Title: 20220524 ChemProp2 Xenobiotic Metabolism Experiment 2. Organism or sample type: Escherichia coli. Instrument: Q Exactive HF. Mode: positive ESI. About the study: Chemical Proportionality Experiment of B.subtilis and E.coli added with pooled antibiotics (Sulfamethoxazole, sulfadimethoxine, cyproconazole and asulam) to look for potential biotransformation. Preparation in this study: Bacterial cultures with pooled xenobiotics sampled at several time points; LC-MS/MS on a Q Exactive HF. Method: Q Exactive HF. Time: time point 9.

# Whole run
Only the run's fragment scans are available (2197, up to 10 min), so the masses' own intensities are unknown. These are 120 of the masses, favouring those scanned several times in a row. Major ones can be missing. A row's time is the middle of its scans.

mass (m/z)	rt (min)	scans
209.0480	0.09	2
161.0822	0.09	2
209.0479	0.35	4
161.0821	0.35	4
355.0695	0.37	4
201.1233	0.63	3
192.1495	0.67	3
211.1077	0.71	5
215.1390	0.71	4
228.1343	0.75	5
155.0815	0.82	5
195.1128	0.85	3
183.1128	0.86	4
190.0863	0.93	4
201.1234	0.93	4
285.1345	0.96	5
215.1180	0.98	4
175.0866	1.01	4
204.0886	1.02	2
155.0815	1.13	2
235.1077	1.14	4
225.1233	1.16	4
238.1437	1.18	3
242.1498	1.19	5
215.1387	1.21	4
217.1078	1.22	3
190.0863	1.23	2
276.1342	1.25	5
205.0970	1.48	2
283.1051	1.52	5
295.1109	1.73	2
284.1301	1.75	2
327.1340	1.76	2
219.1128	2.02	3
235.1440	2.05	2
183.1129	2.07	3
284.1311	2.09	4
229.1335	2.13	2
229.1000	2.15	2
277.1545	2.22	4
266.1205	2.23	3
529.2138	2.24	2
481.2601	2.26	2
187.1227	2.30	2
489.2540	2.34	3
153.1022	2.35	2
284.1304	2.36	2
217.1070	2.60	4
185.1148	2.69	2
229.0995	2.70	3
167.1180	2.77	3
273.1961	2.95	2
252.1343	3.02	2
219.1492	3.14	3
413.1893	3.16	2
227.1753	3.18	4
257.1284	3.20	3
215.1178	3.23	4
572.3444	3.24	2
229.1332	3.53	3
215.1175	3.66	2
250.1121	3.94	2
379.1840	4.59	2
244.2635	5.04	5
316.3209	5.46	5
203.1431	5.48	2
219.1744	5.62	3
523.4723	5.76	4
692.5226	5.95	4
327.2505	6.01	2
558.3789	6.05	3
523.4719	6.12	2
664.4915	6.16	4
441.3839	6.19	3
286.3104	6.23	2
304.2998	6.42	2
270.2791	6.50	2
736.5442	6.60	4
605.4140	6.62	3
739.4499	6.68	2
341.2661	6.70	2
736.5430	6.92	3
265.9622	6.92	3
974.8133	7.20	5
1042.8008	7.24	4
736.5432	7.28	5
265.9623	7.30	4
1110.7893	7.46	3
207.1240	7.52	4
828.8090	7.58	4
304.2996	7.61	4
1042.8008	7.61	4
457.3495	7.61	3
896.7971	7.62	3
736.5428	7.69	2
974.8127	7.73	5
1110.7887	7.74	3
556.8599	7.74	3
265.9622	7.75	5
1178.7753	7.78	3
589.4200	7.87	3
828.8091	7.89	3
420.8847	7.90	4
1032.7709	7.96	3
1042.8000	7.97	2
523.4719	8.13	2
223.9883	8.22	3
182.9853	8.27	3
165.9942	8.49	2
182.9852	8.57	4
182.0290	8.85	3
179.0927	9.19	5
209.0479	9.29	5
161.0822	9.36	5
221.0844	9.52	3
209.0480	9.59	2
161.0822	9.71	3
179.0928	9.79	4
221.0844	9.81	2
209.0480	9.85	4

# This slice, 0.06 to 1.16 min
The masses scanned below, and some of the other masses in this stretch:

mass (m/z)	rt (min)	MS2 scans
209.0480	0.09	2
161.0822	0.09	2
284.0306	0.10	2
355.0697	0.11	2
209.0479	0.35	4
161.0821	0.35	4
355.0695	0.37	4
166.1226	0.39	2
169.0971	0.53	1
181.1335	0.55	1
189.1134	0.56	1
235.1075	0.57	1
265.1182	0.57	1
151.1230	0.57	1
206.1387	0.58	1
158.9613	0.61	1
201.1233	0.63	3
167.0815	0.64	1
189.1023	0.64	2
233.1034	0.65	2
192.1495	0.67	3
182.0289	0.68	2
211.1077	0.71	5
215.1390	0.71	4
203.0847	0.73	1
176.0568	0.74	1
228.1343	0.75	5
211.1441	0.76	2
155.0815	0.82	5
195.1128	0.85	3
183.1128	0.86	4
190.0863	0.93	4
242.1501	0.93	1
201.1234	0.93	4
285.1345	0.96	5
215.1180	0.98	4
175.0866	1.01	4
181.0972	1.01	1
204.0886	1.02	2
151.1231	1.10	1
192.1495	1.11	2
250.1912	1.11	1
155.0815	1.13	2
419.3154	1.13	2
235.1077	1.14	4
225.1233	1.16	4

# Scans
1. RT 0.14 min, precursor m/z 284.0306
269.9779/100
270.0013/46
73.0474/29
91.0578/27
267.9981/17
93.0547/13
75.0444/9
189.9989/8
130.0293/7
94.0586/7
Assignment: Fragments with one fitting formula: 75.0444 C3H7O2+.

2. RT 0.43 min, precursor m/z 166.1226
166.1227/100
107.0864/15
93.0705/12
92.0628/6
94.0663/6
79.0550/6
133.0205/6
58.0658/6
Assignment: Composition C10H16NO+; not identified further. (p = 1.00).
Annotated peaks: 58.0658 = C3H8N+; 79.0550 = C6H7+ (C4H9NO lost); 92.0628 = C7H8+•; 93.0705 = C7H9+ (C3H7NO lost); 107.0864 = C8H11+ (C2H5NO lost); 166.1227 = C10H16NO+ (precursor)

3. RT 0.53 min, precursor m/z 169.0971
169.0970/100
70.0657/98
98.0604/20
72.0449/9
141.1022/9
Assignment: Composition C8H13N2O2+; not identified further. (p = 1.00). Likely class: Carboxylic acids and derivatives. May be an in-source fragment.
Annotated peaks: 70.0657 = C4H8N+ (C4H5NO2 lost); 72.0449 = C3H6NO+ (C5H7NO lost); 98.0604 = C5H8NO+ (C3H5NO lost); 141.1022 = C7H13N2O+ (CO lost); 169.0970 = C8H13N2O2+ (precursor)

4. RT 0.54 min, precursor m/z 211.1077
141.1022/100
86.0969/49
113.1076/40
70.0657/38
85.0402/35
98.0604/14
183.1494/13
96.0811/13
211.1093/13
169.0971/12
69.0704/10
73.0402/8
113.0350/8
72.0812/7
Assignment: Composition C10H15N2O3+; not identified further. (p = 0.99).
Annotated peaks: 69.0704 = C5H9+; 70.0657 = C4H8N+; 72.0812 = C4H10N+; 73.0402 = C2H5N2O+; 85.0402 = C3H5N2O+; 86.0969 = C5H12N+; 96.0811 = C6H10N+; 98.0604 = C5H8NO+; 113.0350 = C4H5N2O2+ (C6H10O lost); 113.1076 = C6H13N2+ (C4H2O3 lost); 141.1022 = C7H13N2O+ (C3H2O2 lost); 169.0971 = C8H13N2O2+ (C2H2O lost); 211.1093 = C10H15N2O3+ (precursor)

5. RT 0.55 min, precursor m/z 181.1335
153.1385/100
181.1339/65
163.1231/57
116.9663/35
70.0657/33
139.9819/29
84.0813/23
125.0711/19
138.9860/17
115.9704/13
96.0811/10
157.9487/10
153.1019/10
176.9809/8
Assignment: Composition C10H17N2O+; not identified further. (p = 0.99).
Annotated peaks: 70.0657 = C4H8N+; 84.0813 = C5H10N+ (C5H7NO lost); 96.0811 = C6H10N+ (C4H7NO lost); 125.0711 = C6H9N2O+ (C4H8 lost); 153.1019 = C8H13N2O+ (C2H4 lost); 153.1385 = C9H17N2+ (CO lost); 163.1231 = C10H15N2+ (H2O lost); 181.1339 = C10H17N2O+ (precursor)

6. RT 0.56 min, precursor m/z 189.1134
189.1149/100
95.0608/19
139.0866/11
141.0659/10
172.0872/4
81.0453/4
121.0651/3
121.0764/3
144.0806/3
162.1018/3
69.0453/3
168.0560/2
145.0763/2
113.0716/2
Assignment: The ion at 95.0608 would be the monomer if this is a proton-bound dimer. Neutral losses: NH3 to 172.0872, HCN to 162.1018. Fragments with one fitting formula: 172.0872 C10H10N3+, 145.0763 C9H9N2+, 144.0806 C10H10N+, 121.0764 C7H9N2+, 121.0651 C8H9O+, 113.0716 C5H9N2O+, 95.0608 C5H7N2+, 81.0453 C4H5N2+, 69.0453 C3H5N2+.

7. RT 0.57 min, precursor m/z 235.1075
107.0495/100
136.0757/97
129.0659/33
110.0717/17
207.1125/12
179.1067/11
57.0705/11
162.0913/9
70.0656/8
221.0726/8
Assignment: Composition C12H15N2O3+; not identified further. (p = 1.00). Likely class: Carboxylic acids and derivatives.
Annotated peaks: 57.0705 = C4H9+; 70.0656 = C4H8N+; 107.0495 = C7H7O+; 129.0659 = C5H9N2O2+; 136.0757 = C8H10NO+ (C4H5NO2 lost); 162.0913 = C10H12NO+ (C2H3NO2 lost); 179.1067 = C11H15O2+ (CN2O lost); 207.1125 = C11H15N2O2+ (CO lost)

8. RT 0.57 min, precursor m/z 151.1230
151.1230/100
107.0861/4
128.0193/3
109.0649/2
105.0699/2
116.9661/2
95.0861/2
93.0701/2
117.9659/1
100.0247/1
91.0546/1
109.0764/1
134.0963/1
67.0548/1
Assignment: Ion C9H15N2+, likely [M+H]+ of C9H14N2; structure open. This scan alone may not settle the call. (p = 0.76).
Annotated peaks: 67.0548 = C5H7+ (C4H8N2 lost); 91.0546 = C7H7+ (C2H8N2 lost); 93.0701 = C7H9+ (C2H6N2 lost); 95.0861 = C7H11+ (C2H4N2 lost); 105.0699 = C8H9+ (CH6N2 lost); 107.0861 = C8H11+ (CH4N2 lost); 109.0764 = C6H9N2+ (C3H6 lost); 134.0963 = C9H12N+ (NH3 lost); 151.1230 = C9H15N2+ (precursor)

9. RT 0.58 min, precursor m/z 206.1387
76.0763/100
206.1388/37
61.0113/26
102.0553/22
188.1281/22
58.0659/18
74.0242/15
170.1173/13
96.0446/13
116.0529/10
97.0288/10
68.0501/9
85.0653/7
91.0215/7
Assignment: C9H19NO4, [M+H]+: Dexpanthenol or an isomer (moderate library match). CC(C)(CO)C(O)C(=O)NCCCO.
Annotated peaks: 58.0659 = C3H8N+; 74.0242 = C2H4NO2+; 76.0763 = C3H10NO+; 85.0653 = C5H9O+; 102.0553 = C4H8NO2+; 170.1173 = C9H16NO2+ (2 H2O lost); 188.1281 = C9H18NO3+ (H2O lost); 206.1388 = C9H20NO4+ (precursor)

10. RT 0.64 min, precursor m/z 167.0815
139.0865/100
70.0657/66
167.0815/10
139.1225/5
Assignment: Composition C8H11N2O2+; not identified further. (p = 0.99).
Candidates for C8H10N2O2 [M+H]+, with the chance of each: 29% C=C1NC(=O)C2CCCN2C1=O; 71% something else
Annotated peaks: 70.0657 = C4H8N+ (C4H3NO2 lost); 139.0865 = C7H11N2O+ (CO lost); 167.0815 = C8H11N2O2+ (precursor)

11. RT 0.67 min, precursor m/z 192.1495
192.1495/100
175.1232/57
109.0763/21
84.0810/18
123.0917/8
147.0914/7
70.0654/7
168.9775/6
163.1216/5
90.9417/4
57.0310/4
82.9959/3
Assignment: Ion C11H18N3+, likely [M+H]+ of C11H17N3; structure open. (p = 0.99).
Annotated peaks: 70.0654 = C4H8N+; 84.0810 = C5H10N+; 109.0763 = C6H9N2+ (C5H9N lost); 123.0917 = C7H11N2+ (C4H7N lost); 147.0914 = C9H11N2+ (C2H7N lost); 175.1232 = C11H15N2+ (NH3 lost); 192.1495 = C11H18N3+ (precursor)

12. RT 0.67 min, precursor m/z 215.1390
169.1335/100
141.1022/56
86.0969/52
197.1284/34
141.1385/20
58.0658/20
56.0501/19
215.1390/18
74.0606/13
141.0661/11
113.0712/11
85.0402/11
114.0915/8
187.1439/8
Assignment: Ion C10H19N2O3+, likely [M+H]+ of C10H18N2O3; structure open. (p = 0.99).
Candidates for C10H18N2O3 [M+H]+, with the chance of each: 20% CC(C)CC1NC(=O)C(C(C)O)NC1=O; 8% 3-butan-2-yl-6-(1-hydroxyethyl)piperazine-2,5-dione, CCC(C)C1NC(=O)C(C(C)O)NC1=O (in silico); 72% something else
Annotated peaks: 56.0501 = C3H6N+; 58.0658 = C3H8N+; 74.0606 = C3H8NO+; 85.0402 = C3H5N2O+; 86.0969 = C5H12N+; 113.0712 = C5H9N2O+; 114.0915 = C6H12NO+; 141.0661 = C6H9N2O2+ (C4H10O lost); 141.1022 = C7H13N2O+ (C3H6O2 lost); 141.1385 = C8H17N2+ (C2H2O3 lost); 169.1335 = C9H17N2O+ (CH2O2 lost); 187.1439 = C9H19N2O2+ (CO lost); 197.1284 = C10H17N2O2+ (H2O lost); 215.1390 = C10H19N2O3+ (precursor)

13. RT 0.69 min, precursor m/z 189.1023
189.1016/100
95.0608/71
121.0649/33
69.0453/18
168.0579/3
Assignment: Ion C11H13N2O+, likely [M+H]+ of C11H12N2O; structure open. (p = 0.73).
Annotated peaks: 69.0453 = C3H5N2+; 95.0608 = C5H7N2+ (C6H6O lost); 121.0649 = C8H9O+ (C3H4N2 lost); 189.1016 = C11H13N2O+ (precursor)

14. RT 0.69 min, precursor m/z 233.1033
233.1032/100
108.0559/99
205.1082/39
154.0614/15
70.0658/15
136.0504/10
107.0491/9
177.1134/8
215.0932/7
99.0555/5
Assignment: Composition C11H13N4O2+; not identified further. (p = 1.00). Likely class: Carboxylic acids and derivatives.
Annotated peaks: 70.0658 = C4H8N+; 99.0555 = C4H7N2O+; 107.0491 = C7H7O+; 108.0559 = C5H6N3+; 136.0504 = C6H6N3O+ (C5H7NO lost); 154.0614 = C6H8N3O2+ (C5H5N lost); 205.1082 = C10H13N4O+ (CO lost); 215.0932 = C11H11N4O+ (H2O lost); 233.1032 = C11H13N4O2+ (precursor)

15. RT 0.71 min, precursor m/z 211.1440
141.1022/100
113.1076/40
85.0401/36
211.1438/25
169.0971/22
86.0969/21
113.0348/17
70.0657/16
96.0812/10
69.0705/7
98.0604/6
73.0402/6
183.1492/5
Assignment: Ion C11H19N2O2+, likely [M+H]+ of C11H18N2O2; structure open. (p = 0.97). Likely class: Carboxylic acids and derivatives.
Candidates for C11H18N2O2 [M+H]+, with the chance of each: 22% Cyclo(proline-leucine), CC(C)CC1NC(=O)C2CCCN2C1=O; 78% something else
Annotated peaks: 69.0705 = C5H9+; 70.0657 = C4H8N+; 73.0402 = C2H5N2O+; 85.0401 = C3H5N2O+; 86.0969 = C5H12N+; 96.0812 = C6H10N+; 98.0604 = C5H8NO+; 113.0348 = C4H5N2O2+ (C7H14 lost); 113.1076 = C6H13N2+ (C5H6O2 lost); 141.1022 = C7H13N2O+ (C4H6O lost); 169.0971 = C8H13N2O2+ (C3H6 lost); 183.1492 = C10H19N2O+ (CO lost); 211.1438 = C11H19N2O2+ (precursor)

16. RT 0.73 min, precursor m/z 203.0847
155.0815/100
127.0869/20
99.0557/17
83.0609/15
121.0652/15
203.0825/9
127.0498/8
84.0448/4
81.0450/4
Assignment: Ion C8H15N2O2S+, likely [M+H]+ of C8H14N2O2S; structure open. (p = 0.83).
Candidates for C8H14N2O2S [M+H]+, with the chance of each: 16% 3-methyl-6-(2-methylsulfanylethyl)piperazine-2,5-dione, CSCCC1NC(=O)C(C)NC1=O (in silico); 84% something else
Annotated peaks: 81.0450 = C4H5N2+; 83.0609 = C4H7N2+; 84.0448 = C4H6NO+; 99.0557 = C4H7N2O+; 121.0652 = C8H9O+; 127.0498 = C5H7N2O2+ (C3H8S lost); 127.0869 = C6H11N2O+ (C2H4OS lost); 155.0815 = C7H11N2O2+ (CH4S lost)

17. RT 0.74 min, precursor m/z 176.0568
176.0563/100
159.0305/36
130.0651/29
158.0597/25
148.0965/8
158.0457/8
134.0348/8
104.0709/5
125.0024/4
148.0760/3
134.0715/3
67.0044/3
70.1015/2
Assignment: Likely N#Cc1c[nH]c2nc(N)[nH]c(=O)c12 (C7H5N5O, [M+H]+).

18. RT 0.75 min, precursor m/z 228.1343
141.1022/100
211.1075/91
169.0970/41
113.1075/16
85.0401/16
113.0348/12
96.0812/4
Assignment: Ion C10H18N3O3+, likely [M+H]+ of C10H17N3O3; structure open. (p = 0.90). Likely class: Carboxylic acids and derivatives.
Candidates for C10H17N3O3 [M+H]+, with the chance of each: 39% Cordycedipeptide A, CCC(C)C1NC(=O)C(CC(N)=O)NC1=O; 20% CC(C)CC1NC(=O)C(CC(N)=O)NC1=O; 41% something else
Annotated peaks: 85.0401 = C3H5N2O+; 96.0812 = C6H10N+; 113.0348 = C4H5N2O2+; 113.1075 = C6H13N2+; 141.1022 = C7H13N2O+ (C3H5NO2 lost); 169.0970 = C8H13N2O2+ (C2H5NO lost); 211.1075 = C10H15N2O3+ (NH3 lost)

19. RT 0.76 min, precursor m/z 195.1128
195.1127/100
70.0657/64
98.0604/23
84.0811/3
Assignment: Composition C10H15N2O2+; not identified further. (p = 1.00).
Annotated peaks: 70.0657 = C4H8N+; 84.0811 = C5H10N+; 98.0604 = C5H8NO+ (C5H7NO lost); 195.1127 = C10H15N2O2+ (precursor)

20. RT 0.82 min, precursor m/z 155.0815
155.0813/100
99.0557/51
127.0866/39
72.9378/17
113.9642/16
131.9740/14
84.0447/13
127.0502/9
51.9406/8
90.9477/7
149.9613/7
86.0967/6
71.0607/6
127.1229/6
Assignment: Composition C7H11N2O2+; not identified further. (p = 0.99).
Annotated peaks: 71.0607 = C3H7N2+ (C4H4O2 lost); 84.0447 = C4H6NO+ (C3H5NO lost); 99.0557 = C4H7N2O+ (C3H4O lost); 127.0502 = C5H7N2O2+ (C2H4 lost); 127.0866 = C6H11N2O+ (CO lost); 155.0813 = C7H11N2O2+ (precursor)

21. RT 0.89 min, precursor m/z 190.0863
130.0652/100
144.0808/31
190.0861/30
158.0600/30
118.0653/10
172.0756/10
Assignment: Ion C11H12NO2+, likely [M+H]+ of C11H11NO2; structure open. (p = 0.89). Likely class: Indoles and derivatives.
Candidates for C11H11NO2 [M+H]+, with the chance of each: 20% 2-hydroxy-3-(1H-indol-3-yl)propanal, O=CC(O)Cc1c[nH]c2ccccc12; 5% 2-hydroxy-3-(1H-indol-2-yl)propanal, O=CC(O)Cc1cc2ccccc2[nH]1; 75% something else
Annotated peaks: 118.0653 = C8H8N+ (C3H4O2 lost); 130.0652 = C9H8N+ (C2H4O2 lost); 144.0808 = C10H10N+ (CH2O2 lost); 158.0600 = C10H8NO+ (CH4O lost); 172.0756 = C11H10NO+ (H2O lost); 190.0861 = C11H12NO2+ (precursor)

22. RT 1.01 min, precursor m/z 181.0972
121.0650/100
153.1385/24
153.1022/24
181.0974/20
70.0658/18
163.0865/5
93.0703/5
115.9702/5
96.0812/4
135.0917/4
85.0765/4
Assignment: Composition C9H13N2O2+; not identified further. (p = 1.00).
Annotated peaks: 70.0658 = C4H8N+; 85.0765 = C4H9N2+ (C5H4O2 lost); 93.0703 = C7H9+ (C2H4N2O2 lost); 96.0812 = C6H10N+ (C3H3NO2 lost); 121.0650 = C8H9O+ (CH4N2O lost); 135.0917 = C8H11N2+ (CH2O2 lost); 153.1022 = C8H13N2O+ (CO lost); 163.0865 = C9H11N2O+ (H2O lost); 181.0974 = C9H13N2O2+ (precursor)

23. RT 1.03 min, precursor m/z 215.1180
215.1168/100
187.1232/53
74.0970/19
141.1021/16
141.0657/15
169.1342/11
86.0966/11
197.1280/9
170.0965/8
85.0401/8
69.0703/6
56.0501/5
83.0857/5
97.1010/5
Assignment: Tentative composition C13H15N2O+. (p = 0.88).
Annotated peaks: 56.0501 = C3H6N+; 69.0703 = C5H9+; 83.0857 = C6H11+; 85.0401 = C3H5N2O+; 170.0965 = C12H12N+ (CH3NO lost); 187.1232 = C12H15N2+ (CO lost); 215.1168 = C13H15N2O+ (precursor)

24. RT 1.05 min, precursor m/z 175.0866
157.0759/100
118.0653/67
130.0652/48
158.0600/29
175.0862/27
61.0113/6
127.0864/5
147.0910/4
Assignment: Composition C10H11N2O+; not identified further. May be an in-source fragment. (p = 1.00).
Annotated peaks: 118.0653 = C8H8N+ (C2H3NO lost); 130.0652 = C9H8N+ (CH3NO lost); 147.0910 = C9H11N2+ (CO lost); 157.0759 = C10H9N2+ (H2O lost); 158.0600 = C10H8NO+ (NH3 lost); 175.0862 = C10H11N2O+ (precursor)

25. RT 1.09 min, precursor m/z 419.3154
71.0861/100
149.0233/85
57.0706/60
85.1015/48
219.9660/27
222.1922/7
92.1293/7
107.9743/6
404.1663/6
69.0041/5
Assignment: Ion C26H43O4+, likely [M+H]+ of C26H42O4; structure open. (p = 0.96).
Annotated peaks: 57.0706 = C4H9+; 71.0861 = C5H11+; 85.1015 = C6H13+; 149.0233 = C8H5O3+

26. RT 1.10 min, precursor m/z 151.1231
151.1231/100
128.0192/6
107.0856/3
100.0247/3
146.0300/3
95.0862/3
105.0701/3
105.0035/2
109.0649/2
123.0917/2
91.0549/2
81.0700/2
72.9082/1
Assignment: Tentative composition C9H15N2+. The call may need more than this one scan.

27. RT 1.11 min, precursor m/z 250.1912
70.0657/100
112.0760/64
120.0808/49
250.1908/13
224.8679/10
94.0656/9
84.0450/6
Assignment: Ion C14H24N3O+, likely [M+H]+ of C14H23N3O; structure open. (p = 0.77).
Annotated peaks: 70.0657 = C4H8N+; 84.0450 = C4H6NO+; 94.0656 = C6H8N+; 112.0760 = C6H10NO+; 120.0808 = C8H10N+; 250.1908 = C14H24N3O+ (precursor)

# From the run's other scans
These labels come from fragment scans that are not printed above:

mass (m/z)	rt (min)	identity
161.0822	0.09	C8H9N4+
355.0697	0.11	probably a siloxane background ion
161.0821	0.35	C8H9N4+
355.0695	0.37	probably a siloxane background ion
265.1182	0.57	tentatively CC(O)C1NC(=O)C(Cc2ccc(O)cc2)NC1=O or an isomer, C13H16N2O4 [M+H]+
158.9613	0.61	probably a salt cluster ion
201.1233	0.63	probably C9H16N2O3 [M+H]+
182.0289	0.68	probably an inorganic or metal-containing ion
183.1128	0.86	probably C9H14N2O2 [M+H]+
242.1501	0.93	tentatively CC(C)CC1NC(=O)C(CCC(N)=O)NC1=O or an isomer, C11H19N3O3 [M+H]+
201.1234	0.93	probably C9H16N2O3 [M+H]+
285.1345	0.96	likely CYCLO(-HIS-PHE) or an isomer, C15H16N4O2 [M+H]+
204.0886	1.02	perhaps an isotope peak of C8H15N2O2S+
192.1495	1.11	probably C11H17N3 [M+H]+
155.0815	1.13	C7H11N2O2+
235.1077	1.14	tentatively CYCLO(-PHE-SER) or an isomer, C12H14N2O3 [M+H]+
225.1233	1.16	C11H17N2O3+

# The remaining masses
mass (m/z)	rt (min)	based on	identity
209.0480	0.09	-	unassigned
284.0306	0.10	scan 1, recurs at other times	unassigned (perhaps background, or a peak's tail)
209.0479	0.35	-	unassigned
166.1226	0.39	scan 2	C10H16NO+
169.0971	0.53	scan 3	C8H13N2O2+
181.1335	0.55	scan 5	C10H17N2O+
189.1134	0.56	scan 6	unassigned
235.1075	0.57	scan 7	C12H15N2O3+
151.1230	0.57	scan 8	probably C9H14N2 [M+H]+
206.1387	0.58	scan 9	tentatively Dexpanthenol or an isomer, C9H19NO4 [M+H]+
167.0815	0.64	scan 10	C8H11N2O2+
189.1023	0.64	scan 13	probably C11H12N2O [M+H]+
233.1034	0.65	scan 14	C11H13N4O2+
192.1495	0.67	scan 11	probably C11H17N3 [M+H]+
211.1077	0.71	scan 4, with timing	probably [M+H-NH3]+ of the molecule that gives 228.1343 (C10H17N3O3)
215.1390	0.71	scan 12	probably C10H18N2O3 [M+H]+
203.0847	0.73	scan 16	probably C8H14N2O2S [M+H]+
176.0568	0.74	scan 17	likely N#Cc1c[nH]c2nc(N)[nH]c(=O)c12, C7H5N5O [M+H]+
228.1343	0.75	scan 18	probably C10H17N3O3 [M+H]+
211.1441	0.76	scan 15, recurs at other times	probably C11H18N2O2 [M+H]+ (perhaps background, or a peak's tail)
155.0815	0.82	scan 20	C7H11N2O2+
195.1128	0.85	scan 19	C10H15N2O2+
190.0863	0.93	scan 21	probably C11H11NO2 [M+H]+
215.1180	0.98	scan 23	tentatively C13H15N2O+
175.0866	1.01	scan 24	C10H11N2O+
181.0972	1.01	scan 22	C9H13N2O2+
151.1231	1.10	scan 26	tentatively C9H15N2+
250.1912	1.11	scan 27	probably C14H23N3O [M+H]+
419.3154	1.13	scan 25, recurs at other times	probably C26H42O4 [M+H]+ (perhaps background, or a peak's tail)

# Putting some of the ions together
- At 0.75 min, 2 masses probably come from one molecule, C10H17N3O3: 228.1343 [M+H]+ and 211.1077 [M+H-NH3]+.